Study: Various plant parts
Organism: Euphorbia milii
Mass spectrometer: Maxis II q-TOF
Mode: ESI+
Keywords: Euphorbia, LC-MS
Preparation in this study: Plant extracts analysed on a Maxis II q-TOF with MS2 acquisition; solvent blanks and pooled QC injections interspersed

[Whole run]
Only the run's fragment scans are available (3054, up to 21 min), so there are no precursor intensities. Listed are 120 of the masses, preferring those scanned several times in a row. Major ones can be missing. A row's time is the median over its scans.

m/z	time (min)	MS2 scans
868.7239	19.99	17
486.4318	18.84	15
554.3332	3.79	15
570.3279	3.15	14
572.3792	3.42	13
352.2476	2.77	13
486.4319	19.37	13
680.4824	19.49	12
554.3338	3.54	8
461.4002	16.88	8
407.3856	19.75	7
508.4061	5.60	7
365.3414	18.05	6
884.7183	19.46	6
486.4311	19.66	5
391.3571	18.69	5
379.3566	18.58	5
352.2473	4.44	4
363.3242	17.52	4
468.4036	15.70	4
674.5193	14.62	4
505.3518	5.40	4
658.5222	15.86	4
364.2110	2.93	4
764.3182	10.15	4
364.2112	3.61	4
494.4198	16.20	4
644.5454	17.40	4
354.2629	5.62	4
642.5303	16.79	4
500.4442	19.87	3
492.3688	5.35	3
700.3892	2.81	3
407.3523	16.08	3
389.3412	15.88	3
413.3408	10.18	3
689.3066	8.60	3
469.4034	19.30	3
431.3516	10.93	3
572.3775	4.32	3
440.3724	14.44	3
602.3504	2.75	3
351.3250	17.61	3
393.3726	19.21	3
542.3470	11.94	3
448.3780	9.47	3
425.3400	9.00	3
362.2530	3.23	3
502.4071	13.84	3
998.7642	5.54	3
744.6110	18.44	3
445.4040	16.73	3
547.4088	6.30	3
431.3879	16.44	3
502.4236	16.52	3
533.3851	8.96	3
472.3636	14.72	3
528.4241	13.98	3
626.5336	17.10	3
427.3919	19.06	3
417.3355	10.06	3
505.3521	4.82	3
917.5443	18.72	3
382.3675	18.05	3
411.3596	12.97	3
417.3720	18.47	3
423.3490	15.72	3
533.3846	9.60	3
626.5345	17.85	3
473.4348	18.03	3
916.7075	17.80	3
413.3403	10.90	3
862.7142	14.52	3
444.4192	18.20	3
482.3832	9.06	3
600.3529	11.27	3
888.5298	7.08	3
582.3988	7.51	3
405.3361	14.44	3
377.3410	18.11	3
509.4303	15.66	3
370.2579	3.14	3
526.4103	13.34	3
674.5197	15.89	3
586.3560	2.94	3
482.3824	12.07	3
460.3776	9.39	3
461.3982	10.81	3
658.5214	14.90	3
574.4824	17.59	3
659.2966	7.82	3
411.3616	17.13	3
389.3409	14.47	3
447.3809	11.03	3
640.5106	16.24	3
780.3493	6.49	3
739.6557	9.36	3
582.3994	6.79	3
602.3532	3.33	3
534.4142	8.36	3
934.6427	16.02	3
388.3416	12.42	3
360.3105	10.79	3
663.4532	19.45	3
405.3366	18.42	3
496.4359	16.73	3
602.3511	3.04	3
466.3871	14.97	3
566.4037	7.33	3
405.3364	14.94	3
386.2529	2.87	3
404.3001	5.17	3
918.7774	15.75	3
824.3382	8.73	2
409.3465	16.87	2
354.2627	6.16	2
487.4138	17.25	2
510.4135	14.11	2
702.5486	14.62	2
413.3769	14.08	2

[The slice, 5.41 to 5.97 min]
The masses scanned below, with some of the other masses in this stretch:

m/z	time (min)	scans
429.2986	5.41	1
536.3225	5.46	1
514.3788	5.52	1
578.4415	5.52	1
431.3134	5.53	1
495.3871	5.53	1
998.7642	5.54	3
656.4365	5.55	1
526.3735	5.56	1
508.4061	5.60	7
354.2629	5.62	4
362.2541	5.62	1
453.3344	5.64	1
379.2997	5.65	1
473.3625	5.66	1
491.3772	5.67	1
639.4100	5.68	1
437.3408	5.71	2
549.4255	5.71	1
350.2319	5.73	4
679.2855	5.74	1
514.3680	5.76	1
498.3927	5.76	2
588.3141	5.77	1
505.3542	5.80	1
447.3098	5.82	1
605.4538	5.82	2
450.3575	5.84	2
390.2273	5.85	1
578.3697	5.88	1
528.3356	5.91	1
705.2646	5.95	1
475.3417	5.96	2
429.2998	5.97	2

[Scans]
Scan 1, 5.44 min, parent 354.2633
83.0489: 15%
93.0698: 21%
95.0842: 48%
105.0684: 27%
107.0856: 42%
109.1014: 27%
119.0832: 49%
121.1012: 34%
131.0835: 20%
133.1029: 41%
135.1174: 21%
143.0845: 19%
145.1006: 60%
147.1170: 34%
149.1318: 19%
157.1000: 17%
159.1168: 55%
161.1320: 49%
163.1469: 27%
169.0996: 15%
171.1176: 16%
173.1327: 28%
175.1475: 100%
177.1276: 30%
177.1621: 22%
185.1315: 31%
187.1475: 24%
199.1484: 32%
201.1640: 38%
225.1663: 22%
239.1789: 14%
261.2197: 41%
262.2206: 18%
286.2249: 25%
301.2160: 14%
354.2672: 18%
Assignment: The ion is C20H36NO4+. (p = 0.94).
Assigned peaks:
- 354.2672 C20H36NO4+ (precursor)
- 301.2160 C20H29O2+ loss of 2 H2O + NH3
- 261.2197 C18H29O+ loss of C2H7NO3
- 239.1789 C18H23+
- 187.1475 C14H19+
- 185.1315 C14H17+
- 177.1621 C13H21+ loss of C7H15NO4
- 177.1276 C12H17O+ loss of C8H19NO3
- 175.1475 C13H19+ loss of C7H17NO4
- 173.1327 C13H17+
- 171.1176 C13H15+
- 169.0996 C13H13+
- 163.1469 C12H19+ loss of C8H17NO4
- 159.1168 C12H15+
- 157.1000 C12H13+
- 147.1170 C11H15+
- 145.1006 C11H13+
- 143.0845 C11H11+
- 135.1174 C10H15+
- 131.0835 C10H11+
- 109.1014 C8H13+
- 107.0856 C8H11+
- 105.0684 C8H9+
- 95.0842 C7H11+
- 93.0698 C7H9+
- 83.0489 C5H7O+

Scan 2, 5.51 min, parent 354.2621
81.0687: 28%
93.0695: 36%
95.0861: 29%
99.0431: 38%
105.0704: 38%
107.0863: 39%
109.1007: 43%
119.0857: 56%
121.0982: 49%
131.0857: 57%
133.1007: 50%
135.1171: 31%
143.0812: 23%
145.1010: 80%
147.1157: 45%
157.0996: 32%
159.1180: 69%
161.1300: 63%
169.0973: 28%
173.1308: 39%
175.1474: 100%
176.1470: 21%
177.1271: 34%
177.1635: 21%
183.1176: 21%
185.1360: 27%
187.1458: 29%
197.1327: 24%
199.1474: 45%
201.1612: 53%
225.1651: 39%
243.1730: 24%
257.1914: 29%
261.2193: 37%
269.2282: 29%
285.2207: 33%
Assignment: The ion is C20H36NO4+. (p = 0.94).
Assigned peaks:
- 261.2193 C18H29O+ loss of C2H7NO3
- 257.1914 C18H25O+
- 243.1730 C17H23O+
- 225.1651 C17H21+
- 187.1458 C14H19+
- 183.1176 C14H15+
- 177.1635 C13H21+ loss of C7H15NO4
- 177.1271 C12H17O+ loss of C8H19NO3
- 175.1474 C13H19+ loss of C7H17NO4
- 173.1308 C13H17+
- 159.1180 C12H15+
- 157.0996 C12H13+
- 147.1157 C11H15+
- 145.1010 C11H13+
- 135.1171 C10H15+
- 131.0857 C10H11+
- 119.0857 C9H11+
- 109.1007 C8H13+
- 107.0863 C8H11+
- 105.0704 C8H9+
- 99.0431 C5H7O2+
- 95.0861 C7H11+
- 93.0695 C7H9+
- 81.0687 C6H9+

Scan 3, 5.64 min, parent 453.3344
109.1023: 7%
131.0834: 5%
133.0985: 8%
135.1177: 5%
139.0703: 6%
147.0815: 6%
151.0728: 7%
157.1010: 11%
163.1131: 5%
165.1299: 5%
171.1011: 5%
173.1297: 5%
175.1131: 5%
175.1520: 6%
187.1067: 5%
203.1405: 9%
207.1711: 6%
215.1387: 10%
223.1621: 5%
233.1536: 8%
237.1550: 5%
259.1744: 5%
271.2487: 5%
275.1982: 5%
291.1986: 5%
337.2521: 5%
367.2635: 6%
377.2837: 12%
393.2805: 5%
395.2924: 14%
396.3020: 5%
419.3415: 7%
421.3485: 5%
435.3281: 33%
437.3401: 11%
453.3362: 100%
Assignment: Tentative composition C30H45O3+. (p = 0.79).
Assigned peaks:
- 453.3362 C30H45O3+ (precursor)
- 435.3281 C30H43O2+ loss of H2O
- 395.2924 C27H39O2+ loss of C3H6O
- 393.2805 C27H37O2+ loss of C3H8O
- 377.2837 C27H37O+ loss of C3H8O2
- 367.2635 C25H35O2+ loss of C5H10O
- 337.2521 C24H33O+ loss of C6H12O2
- 275.1982 C18H27O2+ loss of C12H18O
- 233.1536 C15H21O2+
- 203.1405 C14H19O+
- 175.1131 C12H15O+
- 171.1011 C9H15O3+
- 163.1131 C11H15O+
- 157.1010 C12H13+
- 147.0815 C10H11O+
- 135.1177 C10H15+
- 131.0834 C10H11+
- 109.1023 C8H13+

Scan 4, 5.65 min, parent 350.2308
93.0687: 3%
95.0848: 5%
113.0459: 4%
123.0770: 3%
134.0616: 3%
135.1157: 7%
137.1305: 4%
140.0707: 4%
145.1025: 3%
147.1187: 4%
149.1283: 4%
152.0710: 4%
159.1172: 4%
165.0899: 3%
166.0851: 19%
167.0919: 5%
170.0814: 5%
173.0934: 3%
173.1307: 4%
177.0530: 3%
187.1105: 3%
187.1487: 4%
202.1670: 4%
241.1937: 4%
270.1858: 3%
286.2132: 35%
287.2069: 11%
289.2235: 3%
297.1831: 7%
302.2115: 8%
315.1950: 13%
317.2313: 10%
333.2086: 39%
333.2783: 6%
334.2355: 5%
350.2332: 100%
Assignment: Tentative composition C20H32NO4+. (p = 0.78).
Assigned peaks:
- 350.2332 C20H32NO4+ (precursor)
- 333.2086 C20H29O4+ loss of NH3
- 315.1950 C20H27O3+ loss of H2O + NH3
- 302.2115 C19H28NO2+ loss of CH4O2
- 297.1831 C20H25O2+ loss of 2 H2O + NH3
- 270.1858 C18H24NO+
- 241.1937 C18H25+ loss of C2H7NO4
- 187.1487 C14H19+ loss of C6H13NO4
- 187.1105 C13H15O+ loss of C7H17NO3
- 177.0530 C10H9O3+ loss of C10H23NO
- 173.1307 C13H17+ loss of C7H15NO4
- 170.0814 C8H12NO3+ loss of C12H20O
- 166.0851 C9H12NO2+ loss of C11H20O2
- 165.0899 C10H13O2+ loss of C10H19NO2
- 159.1172 C12H15+ loss of C8H17NO4
- 152.0710 C8H10NO2+ loss of C12H22O2
- 145.1025 C11H13+
- 140.0707 C7H10NO2+
- 137.1305 C10H17+
- 135.1157 C10H15+
- 134.0616 C8H8NO+
- 95.0848 C7H11+
- 93.0687 C7H9+

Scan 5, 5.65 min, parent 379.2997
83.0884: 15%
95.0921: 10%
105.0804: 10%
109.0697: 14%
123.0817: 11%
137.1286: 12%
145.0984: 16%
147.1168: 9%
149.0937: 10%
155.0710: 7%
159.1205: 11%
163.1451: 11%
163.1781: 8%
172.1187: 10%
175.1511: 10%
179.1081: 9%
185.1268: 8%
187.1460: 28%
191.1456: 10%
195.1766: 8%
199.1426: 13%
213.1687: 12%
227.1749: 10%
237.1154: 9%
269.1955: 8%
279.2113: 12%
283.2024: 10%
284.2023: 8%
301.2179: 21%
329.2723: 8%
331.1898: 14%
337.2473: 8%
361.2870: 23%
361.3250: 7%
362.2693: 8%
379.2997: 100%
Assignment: Precursor loses H2O to 361.2870. By mass alone: 123.0817 C8H11O+. Candidate ion formulas, none certain: C22H39N2O3+, score 0.41. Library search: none.

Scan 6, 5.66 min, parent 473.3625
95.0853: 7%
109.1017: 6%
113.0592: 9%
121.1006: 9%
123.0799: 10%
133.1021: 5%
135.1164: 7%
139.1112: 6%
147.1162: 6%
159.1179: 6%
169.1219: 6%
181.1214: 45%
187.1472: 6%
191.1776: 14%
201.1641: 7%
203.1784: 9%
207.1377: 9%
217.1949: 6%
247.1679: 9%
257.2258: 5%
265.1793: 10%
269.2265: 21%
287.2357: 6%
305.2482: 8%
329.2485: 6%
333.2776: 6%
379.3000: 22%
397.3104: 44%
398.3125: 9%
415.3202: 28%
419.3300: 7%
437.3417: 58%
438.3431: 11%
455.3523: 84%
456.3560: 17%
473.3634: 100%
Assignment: The ion is C30H49O4+. (p = 1.00).
Assigned peaks:
- 473.3634 C30H49O4+ (precursor)
- 455.3523 C30H47O3+ loss of H2O
- 437.3417 C30H45O2+ loss of 2 H2O
- 419.3300 C30H43O+ loss of 3 H2O
- 415.3202 C27H43O3+ loss of C3H6O
- 397.3104 C27H41O2+ loss of C3H8O2
- 379.3000 C27H39O+
- 333.2776 C22H37O2+ loss of C8H12O2
- 329.2485 C22H33O2+ loss of C8H16O2
- 305.2482 C20H33O2+ loss of C10H16O2
- 287.2357 C20H31O+ loss of C10H18O3
- 269.2265 C20H29+
- 265.1793 C16H25O3+
- 257.2258 C19H29+
- 247.1679 C16H23O2+
- 217.1949 C16H25+
- 207.1377 C13H19O2+
- 203.1784 C15H23+
- 201.1641 C15H21+
- 191.1776 C14H23+
- 187.1472 C14H19+
- 181.1214 C11H17O2+
- 169.1219 C10H17O2+
- 159.1179 C12H15+
- 147.1162 C11H15+
- 139.1112 C9H15O+
- 135.1164 C10H15+
- 123.0799 C8H11O+
- 113.0592 C6H9O2+
- 109.1017 C8H13+
- 95.0853 C7H11+

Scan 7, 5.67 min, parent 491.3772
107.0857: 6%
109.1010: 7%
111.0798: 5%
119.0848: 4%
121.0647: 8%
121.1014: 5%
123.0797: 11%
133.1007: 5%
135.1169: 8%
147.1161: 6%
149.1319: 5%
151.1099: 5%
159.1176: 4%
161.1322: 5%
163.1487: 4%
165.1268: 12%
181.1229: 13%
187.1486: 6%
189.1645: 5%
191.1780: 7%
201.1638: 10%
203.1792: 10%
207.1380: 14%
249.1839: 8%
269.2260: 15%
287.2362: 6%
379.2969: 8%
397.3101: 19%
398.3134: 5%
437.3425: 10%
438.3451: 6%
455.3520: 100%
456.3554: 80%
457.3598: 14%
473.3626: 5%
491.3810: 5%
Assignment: Likely formula C30H50O5 ([M+H]+, ion C30H51O5+). (p = 0.77).
Assigned peaks:
- 473.3626 C30H49O4+ loss of H2O
- 455.3520 C30H47O3+ loss of 2 H2O
- 437.3425 C30H45O2+ loss of 3 H2O
- 397.3101 C27H41O2+
- 379.2969 C27H39O+
- 287.2362 C20H31O+
- 269.2260 C20H29+
- 249.1839 C16H25O2+
- 207.1380 C13H19O2+
- 203.1792 C15H23+
- 201.1638 C15H21+
- 191.1780 C14H23+
- 189.1645 C14H21+
- 187.1486 C14H19+
- 181.1229 C11H17O2+
- 165.1268 C11H17O+
- 163.1487 C12H19+
- 159.1176 C12H15+
- 151.1099 C10H15O+
- 147.1161 C11H15+
- 135.1169 C10H15+
- 123.0797 C8H11O+
- 121.0647 C8H9O+
- 119.0848 C9H11+
- 111.0798 C7H11O+
- 109.1010 C8H13+
- 107.0857 C8H11+

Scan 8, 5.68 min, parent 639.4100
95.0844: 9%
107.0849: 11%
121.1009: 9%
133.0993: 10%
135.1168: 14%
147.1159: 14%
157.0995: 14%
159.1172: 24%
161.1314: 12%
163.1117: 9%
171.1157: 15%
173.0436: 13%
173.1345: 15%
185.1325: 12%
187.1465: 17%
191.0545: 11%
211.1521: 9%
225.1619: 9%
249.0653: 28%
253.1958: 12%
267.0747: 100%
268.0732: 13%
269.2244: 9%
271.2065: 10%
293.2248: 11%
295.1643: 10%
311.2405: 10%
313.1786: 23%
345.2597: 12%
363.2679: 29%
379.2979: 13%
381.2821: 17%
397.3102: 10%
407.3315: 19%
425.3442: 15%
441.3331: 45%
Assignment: Tentative composition C35H59O10+. (p = 0.55).
Assigned peaks:
- 441.3331 C29H45O3+ loss of C6H14O7
- 425.3442 C29H45O2+
- 407.3315 C22H47O6+
- 397.3102 C27H41O2+
- 381.2821 C19H41O7+
- 313.1786 C20H25O3+
- 293.2248 C22H29+
- 271.2065 C19H27O+
- 269.2244 C20H29+
- 253.1958 C19H25+
- 225.1619 C17H21+
- 191.0545 C7H11O6+
- 187.1465 C14H19+
- 185.1325 C14H17+
- 173.0436 C7H9O5+
- 171.1157 C13H15+
- 163.1117 C11H15O+
- 159.1172 C12H15+
- 157.0995 C12H13+
- 147.1159 C11H15+
- 135.1168 C10H15+
- 107.0849 C8H11+
- 95.0844 C7H11+

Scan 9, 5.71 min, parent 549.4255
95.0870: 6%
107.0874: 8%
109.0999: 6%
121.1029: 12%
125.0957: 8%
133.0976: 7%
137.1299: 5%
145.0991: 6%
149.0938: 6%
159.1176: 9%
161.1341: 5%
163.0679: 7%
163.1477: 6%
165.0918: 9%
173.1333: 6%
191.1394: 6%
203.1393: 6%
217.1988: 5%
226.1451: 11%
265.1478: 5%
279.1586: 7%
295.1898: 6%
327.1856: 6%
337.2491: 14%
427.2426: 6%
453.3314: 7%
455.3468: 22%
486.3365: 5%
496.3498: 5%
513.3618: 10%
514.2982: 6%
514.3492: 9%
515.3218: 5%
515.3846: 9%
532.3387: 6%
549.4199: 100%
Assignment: Tentative composition C32H57N2O5+. Another ion of the same compound would help confirm this. (p = 0.73).
Assigned peaks:
- 549.4199 C32H57N2O5+ (precursor)
- 515.3846 C31H51N2O4+
- 337.2491 C19H33N2O3+
- 295.1898 C17H27O4+
- 279.1586 C16H23O4+
- 226.1451 C12H20NO3+
- 203.1393 C9H19N2O3+
- 191.1394 C8H19N2O3+
- 173.1333 C13H17+
- 165.0918 C10H13O2+
- 163.1477 C12H19+
- 159.1176 C12H15+
- 145.0991 C11H13+
- 125.0957 C8H13O+
- 109.0999 C8H13+
- 95.0870 C7H11+

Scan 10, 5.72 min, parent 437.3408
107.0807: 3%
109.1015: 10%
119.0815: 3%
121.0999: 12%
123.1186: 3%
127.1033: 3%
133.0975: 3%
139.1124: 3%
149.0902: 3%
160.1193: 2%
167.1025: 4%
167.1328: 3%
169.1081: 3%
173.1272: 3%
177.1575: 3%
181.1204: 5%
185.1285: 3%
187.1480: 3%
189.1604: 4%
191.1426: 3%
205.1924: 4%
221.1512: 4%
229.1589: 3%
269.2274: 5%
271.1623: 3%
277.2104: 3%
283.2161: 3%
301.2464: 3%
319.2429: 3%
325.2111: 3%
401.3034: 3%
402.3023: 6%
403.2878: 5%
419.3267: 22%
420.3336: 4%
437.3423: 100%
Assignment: Tentative composition C30H45O2+. A better scan would help confirm this.

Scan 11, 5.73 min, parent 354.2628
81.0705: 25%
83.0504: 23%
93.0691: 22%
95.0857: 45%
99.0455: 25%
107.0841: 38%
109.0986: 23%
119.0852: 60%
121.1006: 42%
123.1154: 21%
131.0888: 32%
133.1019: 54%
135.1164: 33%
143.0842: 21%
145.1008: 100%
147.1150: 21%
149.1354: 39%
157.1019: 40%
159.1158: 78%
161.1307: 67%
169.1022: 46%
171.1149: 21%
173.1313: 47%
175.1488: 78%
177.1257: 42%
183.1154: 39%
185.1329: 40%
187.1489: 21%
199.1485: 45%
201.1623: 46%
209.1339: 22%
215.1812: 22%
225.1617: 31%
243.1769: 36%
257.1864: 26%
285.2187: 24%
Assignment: Likely formula C20H32O4 ([M+NH4]+, ion C20H36NO4+). (p = 0.82). Class: Prenol lipids.
Assigned peaks:
- 257.1864 C18H25O+
- 225.1617 C17H21+
- 187.1489 C14H19+
- 185.1329 C14H17+
- 183.1154 C14H15+
- 177.1257 C12H17O+ loss of C8H19NO3
- 175.1488 C13H19+ loss of C7H17NO4
- 173.1313 C13H17+
- 171.1149 C13H15+
- 169.1022 C13H13+
- 159.1158 C12H15+
- 157.1019 C12H13+
- 147.1150 C11H15+
- 145.1008 C11H13+
- 143.0842 C11H11+
- 135.1164 C10H15+
- 123.1154 C9H15+
- 119.0852 C9H11+
- 107.0841 C8H11+
- 99.0455 C5H7O2+
- 95.0857 C7H11+
- 93.0691 C7H9+
- 83.0504 C5H7O+
- 81.0705 C6H9+

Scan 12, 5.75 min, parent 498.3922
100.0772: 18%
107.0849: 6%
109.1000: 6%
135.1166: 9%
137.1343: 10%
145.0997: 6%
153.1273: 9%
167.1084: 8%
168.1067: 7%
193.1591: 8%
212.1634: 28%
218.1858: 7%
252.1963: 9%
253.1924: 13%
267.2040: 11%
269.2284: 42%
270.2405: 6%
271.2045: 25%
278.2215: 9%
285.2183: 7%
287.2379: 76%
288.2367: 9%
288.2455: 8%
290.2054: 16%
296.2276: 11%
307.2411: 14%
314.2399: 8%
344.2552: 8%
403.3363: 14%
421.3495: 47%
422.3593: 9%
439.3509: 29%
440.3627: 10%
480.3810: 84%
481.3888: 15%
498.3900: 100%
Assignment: Tentative composition C32H52NO3+. Another ion of the same compound would help confirm this. (p = 0.67).
Assigned peaks:
- 498.3900 C32H52NO3+ (precursor)
- 480.3810 C32H50NO2+ loss of H2O
- 439.3509 C30H47O2+ loss of C2H5NO
- 422.3593 C26H48NO3+ loss of C6H4
- 421.3495 C30H45O+ loss of C2H7NO2
- 403.3363 C30H43+
- 344.2552 C22H34NO2+ loss of C10H18O
- 307.2411 C23H31+ loss of C9H21NO3
- 287.2379 C20H31O+
- 285.2183 C20H29O+
- 271.2045 C19H27O+
- 270.2405 C16H32NO2+
- 269.2284 C20H29+
- 253.1924 C19H25+
- 252.1963 C15H26NO2+
- 212.1634 C12H22NO2+
- 193.1591 C13H21O+
- 153.1273 C10H17O+
- 145.0997 C11H13+
- 135.1166 C10H15+
- 109.1000 C8H13+
- 107.0849 C8H11+
- 100.0772 C5H10NO+

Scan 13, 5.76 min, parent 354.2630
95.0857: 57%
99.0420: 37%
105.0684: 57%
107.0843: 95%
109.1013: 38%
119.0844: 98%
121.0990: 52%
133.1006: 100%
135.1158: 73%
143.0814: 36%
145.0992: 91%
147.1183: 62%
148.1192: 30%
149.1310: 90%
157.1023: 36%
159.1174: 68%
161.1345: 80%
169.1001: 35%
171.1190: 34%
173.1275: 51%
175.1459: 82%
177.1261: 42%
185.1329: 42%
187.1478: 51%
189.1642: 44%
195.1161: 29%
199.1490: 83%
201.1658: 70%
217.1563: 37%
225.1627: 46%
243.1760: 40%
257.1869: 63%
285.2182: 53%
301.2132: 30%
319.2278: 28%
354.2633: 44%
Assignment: Likely formula C20H32O4 ([M+NH4]+, ion C20H36NO4+). (p = 0.92).
Assigned peaks:
- 354.2633 C20H36NO4+ (precursor)
- 319.2278 C20H31O3+ loss of H2O + NH3
- 301.2132 C20H29O2+ loss of 2 H2O + NH3
- 257.1869 C18H25O+
- 243.1760 C17H23O+
- 225.1627 C17H21+
- 189.1642 C14H21+ loss of C6H15NO4
- 187.1478 C14H19+
- 185.1329 C14H17+
- 177.1261 C12H17O+ loss of C8H19NO3
- 175.1459 C13H19+ loss of C7H17NO4
- 169.1001 C13H13+
- 159.1174 C12H15+
- 157.1023 C12H13+
- 147.1183 C11H15+
- 145.0992 C11H13+
- 135.1158 C10H15+
- 119.0844 C9H11+
- 109.1013 C8H13+
- 107.0843 C8H11+
- 105.0684 C8H9+
- 99.0420 C5H7O2+
- 95.0857 C7H11+

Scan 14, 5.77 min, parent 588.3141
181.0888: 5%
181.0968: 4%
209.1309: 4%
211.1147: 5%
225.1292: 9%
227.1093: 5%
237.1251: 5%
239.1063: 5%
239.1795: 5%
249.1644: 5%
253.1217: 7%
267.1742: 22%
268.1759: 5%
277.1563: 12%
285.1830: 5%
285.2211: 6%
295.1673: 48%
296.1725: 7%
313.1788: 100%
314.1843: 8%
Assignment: Tentative composition C32H46NO9+. (p = 0.66).
Assigned peaks:
- 313.1788 C20H25O3+
- 295.1673 C20H23O2+
- 285.2211 C20H29O+
- 285.1830 C19H25O2+
- 277.1563 C20H21O+
- 267.1742 C19H23O+
- 253.1217 C17H17O2+
- 249.1644 C19H21+
- 239.1795 C18H23+
- 239.1063 C16H15O2+
- 237.1251 C17H17O+
- 225.1292 C16H17O+
- 211.1147 C8H19O6+
- 209.1309 C16H17+

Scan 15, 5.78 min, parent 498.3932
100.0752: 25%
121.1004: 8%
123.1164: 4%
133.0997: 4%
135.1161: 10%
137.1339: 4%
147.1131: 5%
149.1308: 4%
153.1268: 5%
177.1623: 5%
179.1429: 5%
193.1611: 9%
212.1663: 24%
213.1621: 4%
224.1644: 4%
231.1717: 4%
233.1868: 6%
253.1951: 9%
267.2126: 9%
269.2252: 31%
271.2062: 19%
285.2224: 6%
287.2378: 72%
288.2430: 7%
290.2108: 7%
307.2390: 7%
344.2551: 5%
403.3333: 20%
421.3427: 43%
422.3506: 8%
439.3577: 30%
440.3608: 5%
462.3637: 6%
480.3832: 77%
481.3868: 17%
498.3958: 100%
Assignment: Tentative composition C32H52NO3+. Another ion of the same compound would help confirm this. (p = 0.74).
Assigned peaks:
- 498.3958 C32H52NO3+ (precursor)
- 480.3832 C32H50NO2+ loss of H2O
- 439.3577 C30H47O2+ loss of C2H5NO
- 421.3427 C30H45O+ loss of C2H7NO2
- 403.3333 C30H43+
- 344.2551 C22H34NO2+ loss of C10H18O
- 307.2390 C23H31+ loss of C9H21NO3
- 290.2108 C18H28NO2+
- 287.2378 C20H31O+
- 285.2224 C20H29O+
- 271.2062 C19H27O+
- 269.2252 C20H29+
- 267.2126 C20H27+
- 253.1951 C19H25+
- 233.1868 C16H25O+
- 231.1717 C16H23O+
- 224.1644 C13H22NO2+
- 213.1621 C16H21+
- 212.1663 C12H22NO2+
- 179.1429 C12H19O+
- 177.1623 C13H21+
- 153.1268 C10H17O+
- 137.1339 C10H17+
- 135.1161 C10H15+
- 123.1164 C9H15+
- 100.0752 C5H10NO+

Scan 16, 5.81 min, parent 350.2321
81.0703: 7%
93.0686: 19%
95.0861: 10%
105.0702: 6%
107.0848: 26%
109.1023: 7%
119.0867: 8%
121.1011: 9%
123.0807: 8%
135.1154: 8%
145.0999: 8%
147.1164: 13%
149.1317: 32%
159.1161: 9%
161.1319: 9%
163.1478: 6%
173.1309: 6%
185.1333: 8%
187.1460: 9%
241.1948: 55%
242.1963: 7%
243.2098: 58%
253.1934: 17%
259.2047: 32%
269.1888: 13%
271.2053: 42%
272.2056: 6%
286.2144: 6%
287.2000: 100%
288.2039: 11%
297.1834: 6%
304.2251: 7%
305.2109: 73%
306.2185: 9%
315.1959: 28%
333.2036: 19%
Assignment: The ion is C20H32NO4+. (p = 1.00).
Assigned peaks:
- 333.2036 C20H29O4+ loss of NH3
- 315.1959 C20H27O3+ loss of H2O + NH3
- 305.2109 C19H29O3+ loss of CH3NO
- 304.2251 C19H30NO2+ loss of CH2O2
- 297.1834 C20H25O2+ loss of 2 H2O + NH3
- 287.2000 C19H27O2+ loss of CH5NO2
- 286.2144 C19H28NO+ loss of CH2O2 + H2O
- 271.2053 C19H27O+ loss of CH5NO3
- 269.1888 C19H25O+
- 259.2047 C18H27O+ loss of C2H5NO3
- 253.1934 C19H25+
- 243.2098 C18H27+ loss of C2H5NO4
- 241.1948 C18H25+ loss of C2H7NO4
- 187.1460 C14H19+ loss of C6H13NO4
- 185.1333 C14H17+ loss of C6H15NO4
- 173.1309 C13H17+ loss of C7H15NO4
- 163.1478 C12H19+ loss of C8H13NO4
- 159.1161 C12H15+ loss of C8H17NO4
- 147.1164 C11H15+
- 145.0999 C11H13+
- 135.1154 C10H15+
- 123.0807 C8H11O+
- 119.0867 C9H11+
- 109.1023 C8H13+
- 107.0848 C8H11+
- 105.0702 C8H9+
- 95.0861 C7H11+
- 93.0686 C7H9+
- 81.0703 C6H9+

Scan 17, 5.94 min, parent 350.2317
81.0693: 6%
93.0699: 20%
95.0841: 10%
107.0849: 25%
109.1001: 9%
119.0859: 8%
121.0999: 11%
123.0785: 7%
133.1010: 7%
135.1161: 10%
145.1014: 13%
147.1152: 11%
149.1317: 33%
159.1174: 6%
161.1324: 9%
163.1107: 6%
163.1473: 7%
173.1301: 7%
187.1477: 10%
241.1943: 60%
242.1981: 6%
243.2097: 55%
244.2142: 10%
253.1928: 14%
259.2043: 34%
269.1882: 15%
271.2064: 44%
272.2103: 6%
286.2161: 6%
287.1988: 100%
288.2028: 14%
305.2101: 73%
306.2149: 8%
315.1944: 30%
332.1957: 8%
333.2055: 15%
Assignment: The ion is C20H32NO4+. (p = 1.00).
Assigned peaks:
- 333.2055 C20H29O4+ loss of NH3
- 315.1944 C20H27O3+ loss of H2O + NH3
- 305.2101 C19H29O3+ loss of CH3NO
- 287.1988 C19H27O2+ loss of CH5NO2
- 286.2161 C19H28NO+ loss of CH2O2 + H2O
- 271.2064 C19H27O+ loss of CH5NO3
- 269.1882 C19H25O+
- 259.2043 C18H27O+ loss of C2H5NO3
- 253.1928 C19H25+
- 243.2097 C18H27+ loss of C2H5NO4
- 241.1943 C18H25+ loss of C2H7NO4
- 187.1477 C14H19+ loss of C6H13NO4
- 173.1301 C13H17+ loss of C7H15NO4
- 163.1473 C12H19+ loss of C8H13NO4
- 163.1107 C11H15O+ loss of C9H17NO3
- 159.1174 C12H15+ loss of C8H17NO4
- 147.1152 C11H15+
- 145.1014 C11H13+
- 135.1161 C10H15+
- 123.0785 C8H11O+
- 119.0859 C9H11+
- 109.1001 C8H13+
- 107.0849 C8H11+
- 95.0841 C7H11+
- 93.0699 C7H9+
- 81.0693 C6H9+

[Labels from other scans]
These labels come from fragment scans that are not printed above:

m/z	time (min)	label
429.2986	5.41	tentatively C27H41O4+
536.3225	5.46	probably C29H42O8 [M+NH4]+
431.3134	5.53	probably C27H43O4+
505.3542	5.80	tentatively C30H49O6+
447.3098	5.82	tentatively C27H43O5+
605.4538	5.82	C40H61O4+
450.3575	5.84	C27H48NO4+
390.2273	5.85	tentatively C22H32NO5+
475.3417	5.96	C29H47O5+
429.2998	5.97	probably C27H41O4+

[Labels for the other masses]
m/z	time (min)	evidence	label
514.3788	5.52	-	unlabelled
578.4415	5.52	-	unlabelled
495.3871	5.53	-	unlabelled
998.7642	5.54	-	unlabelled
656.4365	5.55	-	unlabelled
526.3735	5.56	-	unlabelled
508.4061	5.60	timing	probably [M+NH4]+ of the molecule that gives 491.3772 (C30H50O5)
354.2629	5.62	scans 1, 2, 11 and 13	probably C20H32O4 [M+NH4]+
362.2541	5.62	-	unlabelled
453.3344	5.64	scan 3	tentatively C30H45O3+
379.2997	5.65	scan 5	unlabelled
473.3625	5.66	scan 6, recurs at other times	C30H49O4+ (perhaps background, or a peak's tail)
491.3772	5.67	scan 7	probably C30H50O5 [M+H]+
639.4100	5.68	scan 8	tentatively C35H59O10+
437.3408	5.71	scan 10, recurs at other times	tentatively C30H45O2+ (perhaps background, or a peak's tail)
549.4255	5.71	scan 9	tentatively C32H57N2O5+
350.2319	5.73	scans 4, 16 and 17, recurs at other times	tentatively C20H32NO4+ (perhaps background, or a peak's tail)
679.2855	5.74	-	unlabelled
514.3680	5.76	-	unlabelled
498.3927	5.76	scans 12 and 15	tentatively C32H52NO3+
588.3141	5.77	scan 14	tentatively C32H46NO9+
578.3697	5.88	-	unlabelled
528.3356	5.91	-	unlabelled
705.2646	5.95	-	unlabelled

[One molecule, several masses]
- At 5.67 min, 2 masses probably come from one molecule, C30H50O5: 491.3772 [M+H]+ and 508.4061 [M+NH4]+.